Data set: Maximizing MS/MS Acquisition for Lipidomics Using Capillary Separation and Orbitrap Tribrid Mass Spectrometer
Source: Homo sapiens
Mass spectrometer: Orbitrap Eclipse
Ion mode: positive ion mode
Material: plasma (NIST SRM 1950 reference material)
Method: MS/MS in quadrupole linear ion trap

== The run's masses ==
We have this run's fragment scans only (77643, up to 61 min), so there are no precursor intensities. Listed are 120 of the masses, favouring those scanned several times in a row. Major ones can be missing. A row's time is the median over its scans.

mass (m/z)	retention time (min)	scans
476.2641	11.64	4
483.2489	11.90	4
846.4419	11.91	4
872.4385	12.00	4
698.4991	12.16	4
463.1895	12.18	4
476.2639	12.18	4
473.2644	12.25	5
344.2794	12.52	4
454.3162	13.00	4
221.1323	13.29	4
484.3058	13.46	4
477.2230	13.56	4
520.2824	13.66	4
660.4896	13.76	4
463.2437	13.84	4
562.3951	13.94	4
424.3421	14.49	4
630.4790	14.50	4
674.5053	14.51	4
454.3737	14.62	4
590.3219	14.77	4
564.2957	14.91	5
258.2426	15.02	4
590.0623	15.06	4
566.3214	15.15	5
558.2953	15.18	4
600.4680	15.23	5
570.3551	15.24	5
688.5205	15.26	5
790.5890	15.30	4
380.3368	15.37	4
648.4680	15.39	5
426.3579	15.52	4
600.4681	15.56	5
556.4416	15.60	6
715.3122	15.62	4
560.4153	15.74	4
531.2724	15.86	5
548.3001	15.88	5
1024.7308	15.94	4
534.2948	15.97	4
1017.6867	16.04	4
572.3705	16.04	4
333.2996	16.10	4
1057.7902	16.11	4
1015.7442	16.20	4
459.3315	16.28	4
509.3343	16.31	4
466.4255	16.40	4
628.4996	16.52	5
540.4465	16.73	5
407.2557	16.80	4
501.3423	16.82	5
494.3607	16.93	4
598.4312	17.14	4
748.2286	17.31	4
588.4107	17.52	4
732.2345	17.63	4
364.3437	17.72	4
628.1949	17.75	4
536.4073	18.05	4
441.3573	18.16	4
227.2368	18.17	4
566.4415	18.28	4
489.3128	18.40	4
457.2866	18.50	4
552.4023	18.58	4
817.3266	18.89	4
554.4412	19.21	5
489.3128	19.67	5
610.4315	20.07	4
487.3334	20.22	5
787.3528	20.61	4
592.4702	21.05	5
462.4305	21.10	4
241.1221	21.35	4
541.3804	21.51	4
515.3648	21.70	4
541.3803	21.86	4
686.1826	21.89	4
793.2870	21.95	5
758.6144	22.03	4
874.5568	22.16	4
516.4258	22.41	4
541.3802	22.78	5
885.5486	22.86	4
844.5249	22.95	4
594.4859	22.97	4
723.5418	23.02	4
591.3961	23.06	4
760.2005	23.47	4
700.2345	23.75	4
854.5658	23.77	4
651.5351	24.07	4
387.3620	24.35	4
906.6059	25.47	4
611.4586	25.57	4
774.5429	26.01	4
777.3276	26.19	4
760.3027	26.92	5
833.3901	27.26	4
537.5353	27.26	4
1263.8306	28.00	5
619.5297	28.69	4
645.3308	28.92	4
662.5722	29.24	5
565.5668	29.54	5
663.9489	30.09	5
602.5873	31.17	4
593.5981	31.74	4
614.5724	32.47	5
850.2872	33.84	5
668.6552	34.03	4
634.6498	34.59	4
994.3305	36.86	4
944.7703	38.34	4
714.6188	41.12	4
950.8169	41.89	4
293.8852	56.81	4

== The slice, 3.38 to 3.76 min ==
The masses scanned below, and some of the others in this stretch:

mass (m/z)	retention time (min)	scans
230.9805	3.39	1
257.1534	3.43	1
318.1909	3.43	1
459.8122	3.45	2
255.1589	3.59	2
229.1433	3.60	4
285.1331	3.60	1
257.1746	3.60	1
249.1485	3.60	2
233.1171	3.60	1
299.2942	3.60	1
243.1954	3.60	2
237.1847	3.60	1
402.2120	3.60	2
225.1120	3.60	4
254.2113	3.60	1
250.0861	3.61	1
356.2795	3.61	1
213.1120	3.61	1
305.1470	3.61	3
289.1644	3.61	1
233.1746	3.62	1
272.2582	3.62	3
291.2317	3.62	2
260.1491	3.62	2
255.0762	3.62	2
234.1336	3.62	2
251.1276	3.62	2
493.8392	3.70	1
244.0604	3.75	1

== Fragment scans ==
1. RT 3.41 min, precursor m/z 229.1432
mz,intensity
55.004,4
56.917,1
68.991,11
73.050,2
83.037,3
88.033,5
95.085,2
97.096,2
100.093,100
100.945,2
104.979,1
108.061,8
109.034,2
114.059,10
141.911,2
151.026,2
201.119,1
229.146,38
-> Ion formula probably C12H21O4+. This ion alone may not settle the call. Much of the strong signal is not assigned to this ion.

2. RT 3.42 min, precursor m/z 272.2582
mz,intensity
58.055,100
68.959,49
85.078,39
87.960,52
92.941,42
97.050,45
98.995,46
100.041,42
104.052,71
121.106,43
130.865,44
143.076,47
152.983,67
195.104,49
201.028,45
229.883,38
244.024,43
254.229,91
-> Ion formula probably C16H34NO2+. Much of the strong signal is not assigned to this ion.

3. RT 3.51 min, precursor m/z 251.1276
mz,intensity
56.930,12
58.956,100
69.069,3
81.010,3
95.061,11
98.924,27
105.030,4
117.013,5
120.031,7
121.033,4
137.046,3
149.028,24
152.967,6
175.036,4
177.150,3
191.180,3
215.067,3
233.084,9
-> Ion formula C14H19O4+; adduct and structure open. A better scan would help confirm this. Much of the strong signal is not assigned to this ion.

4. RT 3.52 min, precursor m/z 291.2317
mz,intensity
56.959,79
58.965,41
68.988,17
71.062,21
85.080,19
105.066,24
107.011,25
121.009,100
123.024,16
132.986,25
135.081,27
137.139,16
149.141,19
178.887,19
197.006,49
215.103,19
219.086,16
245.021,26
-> Ion formula probably C19H31O2+. Much of the strong signal is not assigned to this ion.

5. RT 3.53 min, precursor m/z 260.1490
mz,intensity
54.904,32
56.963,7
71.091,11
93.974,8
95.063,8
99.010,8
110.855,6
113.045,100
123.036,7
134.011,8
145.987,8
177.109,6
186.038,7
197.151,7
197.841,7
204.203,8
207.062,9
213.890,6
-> Ion formula probably C12H22NO5+. A better scan would help confirm this.

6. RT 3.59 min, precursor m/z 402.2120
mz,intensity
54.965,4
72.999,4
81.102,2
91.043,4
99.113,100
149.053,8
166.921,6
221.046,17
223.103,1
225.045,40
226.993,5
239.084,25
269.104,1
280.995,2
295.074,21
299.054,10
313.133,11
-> Ion formula probably C19H32NO8+. A better scan would help confirm this. Much of the strong signal is not assigned to this ion.

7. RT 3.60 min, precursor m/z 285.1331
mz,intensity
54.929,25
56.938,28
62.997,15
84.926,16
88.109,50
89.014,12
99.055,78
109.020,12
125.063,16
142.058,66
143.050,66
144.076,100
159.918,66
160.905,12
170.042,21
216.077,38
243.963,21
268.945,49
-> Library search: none. No confident formula.

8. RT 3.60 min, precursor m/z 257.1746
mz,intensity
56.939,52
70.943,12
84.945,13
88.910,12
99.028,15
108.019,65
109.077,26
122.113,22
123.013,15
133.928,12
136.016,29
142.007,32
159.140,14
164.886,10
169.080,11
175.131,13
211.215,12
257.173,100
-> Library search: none. No confident formula.

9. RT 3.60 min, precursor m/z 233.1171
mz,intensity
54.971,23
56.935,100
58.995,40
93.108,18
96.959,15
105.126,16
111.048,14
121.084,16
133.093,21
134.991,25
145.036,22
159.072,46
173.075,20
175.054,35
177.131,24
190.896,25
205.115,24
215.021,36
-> Ion formula probably C14H17O3+. This ion alone may not settle the call. Much of the strong signal is not assigned to this ion.

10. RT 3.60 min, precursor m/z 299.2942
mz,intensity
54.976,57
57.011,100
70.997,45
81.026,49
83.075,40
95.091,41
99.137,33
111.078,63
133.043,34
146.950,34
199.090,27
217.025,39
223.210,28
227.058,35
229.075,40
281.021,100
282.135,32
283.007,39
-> Ion formula probably C19H39O2+. Much of the strong signal is not assigned to this ion.

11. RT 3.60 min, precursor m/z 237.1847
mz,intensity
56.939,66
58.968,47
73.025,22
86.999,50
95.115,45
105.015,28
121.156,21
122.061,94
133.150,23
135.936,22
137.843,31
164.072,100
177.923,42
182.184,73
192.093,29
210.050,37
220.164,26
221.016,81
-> Ion formula probably C15H25O2+. Much of the strong signal is not assigned to this ion.

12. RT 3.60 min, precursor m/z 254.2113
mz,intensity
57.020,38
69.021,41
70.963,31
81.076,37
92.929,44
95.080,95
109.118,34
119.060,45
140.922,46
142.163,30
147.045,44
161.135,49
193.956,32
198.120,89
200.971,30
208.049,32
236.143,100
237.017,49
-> Ion formula probably C15H28NO2+. Much of the strong signal is not assigned to this ion.

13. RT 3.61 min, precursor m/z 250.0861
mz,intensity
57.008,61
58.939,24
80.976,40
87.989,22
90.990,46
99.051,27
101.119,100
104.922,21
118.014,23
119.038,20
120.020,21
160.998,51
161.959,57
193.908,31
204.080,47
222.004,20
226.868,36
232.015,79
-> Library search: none. No confident formula. Losses from the precursor: CH2O2 to 204.080.

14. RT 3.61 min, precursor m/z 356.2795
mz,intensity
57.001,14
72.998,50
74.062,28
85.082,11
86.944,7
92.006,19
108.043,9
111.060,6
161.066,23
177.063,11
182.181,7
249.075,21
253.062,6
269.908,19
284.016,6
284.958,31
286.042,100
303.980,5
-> Ion formula probably C20H38NO4+. A better scan would help confirm this. Much of the strong signal is not assigned to this ion.

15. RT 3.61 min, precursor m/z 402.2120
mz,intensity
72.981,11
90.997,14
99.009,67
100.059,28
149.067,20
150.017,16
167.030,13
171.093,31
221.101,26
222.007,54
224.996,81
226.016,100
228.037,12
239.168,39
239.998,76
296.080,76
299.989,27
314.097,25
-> Ion formula probably C19H32NO8+. A better scan would help confirm this. Much of the strong signal is not assigned to this ion.

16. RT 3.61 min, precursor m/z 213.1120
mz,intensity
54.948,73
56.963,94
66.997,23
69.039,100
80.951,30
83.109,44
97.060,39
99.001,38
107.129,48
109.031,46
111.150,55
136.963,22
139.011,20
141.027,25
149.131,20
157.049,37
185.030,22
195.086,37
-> Ion formula probably C11H17O4+. This ion alone may not settle the call. Much of the strong signal is not assigned to this ion.

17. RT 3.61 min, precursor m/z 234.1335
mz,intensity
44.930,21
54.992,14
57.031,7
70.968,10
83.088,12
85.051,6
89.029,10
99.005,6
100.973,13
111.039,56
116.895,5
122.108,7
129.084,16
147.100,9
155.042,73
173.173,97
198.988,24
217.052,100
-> Ion formula probably C10H20NO5+. A better scan would help confirm this. Much of the strong signal is not assigned to this ion.

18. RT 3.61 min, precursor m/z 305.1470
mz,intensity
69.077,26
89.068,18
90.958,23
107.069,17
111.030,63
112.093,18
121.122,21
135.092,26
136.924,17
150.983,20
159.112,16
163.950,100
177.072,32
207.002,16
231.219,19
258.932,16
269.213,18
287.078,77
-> Ion formula probably C14H22N2NaO4+. A better scan would help confirm this. Much of the strong signal is not assigned to this ion.

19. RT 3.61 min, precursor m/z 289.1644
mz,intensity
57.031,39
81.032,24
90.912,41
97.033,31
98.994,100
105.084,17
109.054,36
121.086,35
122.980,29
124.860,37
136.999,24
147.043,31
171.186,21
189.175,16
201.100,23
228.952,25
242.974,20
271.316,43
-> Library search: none. No confident formula.

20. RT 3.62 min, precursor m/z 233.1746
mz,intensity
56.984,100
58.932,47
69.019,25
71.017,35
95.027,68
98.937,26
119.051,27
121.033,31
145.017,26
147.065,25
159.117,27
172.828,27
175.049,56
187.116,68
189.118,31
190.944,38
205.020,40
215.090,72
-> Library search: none. No confident formula.

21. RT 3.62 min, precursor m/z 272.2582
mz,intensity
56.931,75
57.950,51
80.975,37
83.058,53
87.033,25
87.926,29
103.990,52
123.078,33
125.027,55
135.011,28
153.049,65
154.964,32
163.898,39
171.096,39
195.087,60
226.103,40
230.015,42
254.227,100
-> Ion formula probably C16H34NO2+. Much of the strong signal is not assigned to this ion.

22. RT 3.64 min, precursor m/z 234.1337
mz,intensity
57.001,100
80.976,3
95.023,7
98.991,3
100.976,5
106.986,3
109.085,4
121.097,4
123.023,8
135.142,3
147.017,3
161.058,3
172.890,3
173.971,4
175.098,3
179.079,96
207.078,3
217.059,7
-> Ion formula probably C10H20NO5+. A better scan would help confirm this. Much of the strong signal is not assigned to this ion.

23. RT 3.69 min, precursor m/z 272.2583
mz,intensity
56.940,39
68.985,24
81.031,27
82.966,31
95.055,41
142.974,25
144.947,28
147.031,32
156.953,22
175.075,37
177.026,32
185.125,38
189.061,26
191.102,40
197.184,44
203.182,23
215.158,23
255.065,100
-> Ion formula probably C16H34NO2+. Much of the strong signal is not assigned to this ion.

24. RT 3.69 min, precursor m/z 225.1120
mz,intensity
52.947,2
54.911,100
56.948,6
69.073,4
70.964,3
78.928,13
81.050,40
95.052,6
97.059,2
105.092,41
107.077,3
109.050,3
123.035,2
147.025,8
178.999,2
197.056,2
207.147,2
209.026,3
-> Ion formula C12H17O4+; adduct and structure open. A better scan would help confirm this.

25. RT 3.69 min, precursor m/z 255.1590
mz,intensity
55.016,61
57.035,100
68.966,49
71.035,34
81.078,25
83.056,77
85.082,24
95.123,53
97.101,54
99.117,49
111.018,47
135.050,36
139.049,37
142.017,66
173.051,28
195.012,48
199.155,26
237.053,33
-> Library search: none. No confident formula.

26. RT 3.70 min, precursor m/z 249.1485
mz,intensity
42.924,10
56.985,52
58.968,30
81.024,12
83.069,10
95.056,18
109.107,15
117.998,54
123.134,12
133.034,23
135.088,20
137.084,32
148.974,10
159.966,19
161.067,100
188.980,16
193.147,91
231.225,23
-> Ion formula probably C15H21O3+. This ion alone may not settle the call. Much of the strong signal is not assigned to this ion.

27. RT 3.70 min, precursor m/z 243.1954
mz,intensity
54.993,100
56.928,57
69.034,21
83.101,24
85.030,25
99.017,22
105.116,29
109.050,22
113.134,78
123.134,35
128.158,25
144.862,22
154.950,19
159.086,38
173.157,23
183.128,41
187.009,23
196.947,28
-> Ion formula probably C14H27O3+. This ion alone may not settle the call. Much of the strong signal is not assigned to this ion.

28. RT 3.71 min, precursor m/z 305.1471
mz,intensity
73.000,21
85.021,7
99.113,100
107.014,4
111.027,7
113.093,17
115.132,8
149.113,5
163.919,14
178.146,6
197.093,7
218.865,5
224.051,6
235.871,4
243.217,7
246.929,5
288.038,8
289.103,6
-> Ion formula probably C14H22N2NaO4+. A better scan would help confirm this. Much of the strong signal is not assigned to this ion.

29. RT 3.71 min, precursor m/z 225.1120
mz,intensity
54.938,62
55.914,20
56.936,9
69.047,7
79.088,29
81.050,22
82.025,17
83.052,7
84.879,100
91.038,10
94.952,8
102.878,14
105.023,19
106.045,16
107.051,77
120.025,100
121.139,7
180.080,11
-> Ion formula C12H17O4+; adduct and structure open. A better scan would help confirm this. Much of the strong signal is not assigned to this ion.

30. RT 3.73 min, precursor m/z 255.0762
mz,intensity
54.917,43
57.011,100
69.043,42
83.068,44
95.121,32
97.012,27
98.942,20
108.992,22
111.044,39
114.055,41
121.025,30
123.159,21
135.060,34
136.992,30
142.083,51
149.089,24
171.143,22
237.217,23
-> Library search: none. No confident formula.

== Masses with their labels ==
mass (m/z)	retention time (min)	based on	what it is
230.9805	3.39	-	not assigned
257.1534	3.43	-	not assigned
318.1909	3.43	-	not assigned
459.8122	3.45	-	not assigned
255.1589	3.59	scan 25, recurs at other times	not assigned (perhaps background, or a peak's tail)
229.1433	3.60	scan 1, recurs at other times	tentatively C12H21O4+ (the spectrum may be mixed) (perhaps background, or a peak's tail)
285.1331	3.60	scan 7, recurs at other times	not assigned (perhaps background, or a peak's tail)
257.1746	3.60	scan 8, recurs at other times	not assigned (perhaps background, or a peak's tail)
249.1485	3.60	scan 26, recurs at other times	tentatively C15H21O3+ (the spectrum may be mixed) (perhaps background, or a peak's tail)
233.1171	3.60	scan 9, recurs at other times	tentatively C14H17O3+ (the spectrum may be mixed) (perhaps background, or a peak's tail)
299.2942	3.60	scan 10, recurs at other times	tentatively C19H39O2+ (the spectrum may be mixed) (perhaps background, or a peak's tail)
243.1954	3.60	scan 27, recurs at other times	tentatively C14H27O3+ (the spectrum may be mixed) (perhaps background, or a peak's tail)
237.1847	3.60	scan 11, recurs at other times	tentatively C15H25O2+ (the spectrum may be mixed) (perhaps background, or a peak's tail)
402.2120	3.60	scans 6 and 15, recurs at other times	tentatively C19H32NO8+ (the spectrum may be mixed) (perhaps background, or a peak's tail)
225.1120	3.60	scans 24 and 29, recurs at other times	probably C12H17O4+ (perhaps background, or a peak's tail)
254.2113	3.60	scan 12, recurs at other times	tentatively C15H28NO2+ (the spectrum may be mixed) (perhaps background, or a peak's tail)
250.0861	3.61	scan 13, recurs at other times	not assigned (perhaps background, or a peak's tail)
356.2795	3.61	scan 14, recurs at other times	tentatively C20H38NO4+ (the spectrum may be mixed) (perhaps background, or a peak's tail)
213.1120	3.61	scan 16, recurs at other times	tentatively C11H17O4+ (the spectrum may be mixed) (perhaps background, or a peak's tail)
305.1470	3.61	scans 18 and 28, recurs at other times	tentatively C14H22N2NaO4+ (the spectrum may be mixed) (perhaps background, or a peak's tail)
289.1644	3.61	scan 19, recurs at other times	not assigned (perhaps background, or a peak's tail)
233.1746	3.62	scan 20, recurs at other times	not assigned (perhaps background, or a peak's tail)
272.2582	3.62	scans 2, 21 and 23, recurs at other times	tentatively C16H34NO2+ (the spectrum may be mixed) (perhaps background, or a peak's tail)
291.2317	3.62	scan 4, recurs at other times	tentatively C19H31O2+ (the spectrum may be mixed) (perhaps background, or a peak's tail)
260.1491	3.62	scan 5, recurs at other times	tentatively C12H22NO5+ (perhaps background, or a peak's tail)
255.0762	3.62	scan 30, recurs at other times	not assigned (perhaps background, or a peak's tail)
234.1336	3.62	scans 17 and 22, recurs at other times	tentatively C10H20NO5+ (the spectrum may be mixed) (perhaps background, or a peak's tail)
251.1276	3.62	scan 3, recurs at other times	probably C14H19O4+ (the spectrum may be mixed) (perhaps background, or a peak's tail)
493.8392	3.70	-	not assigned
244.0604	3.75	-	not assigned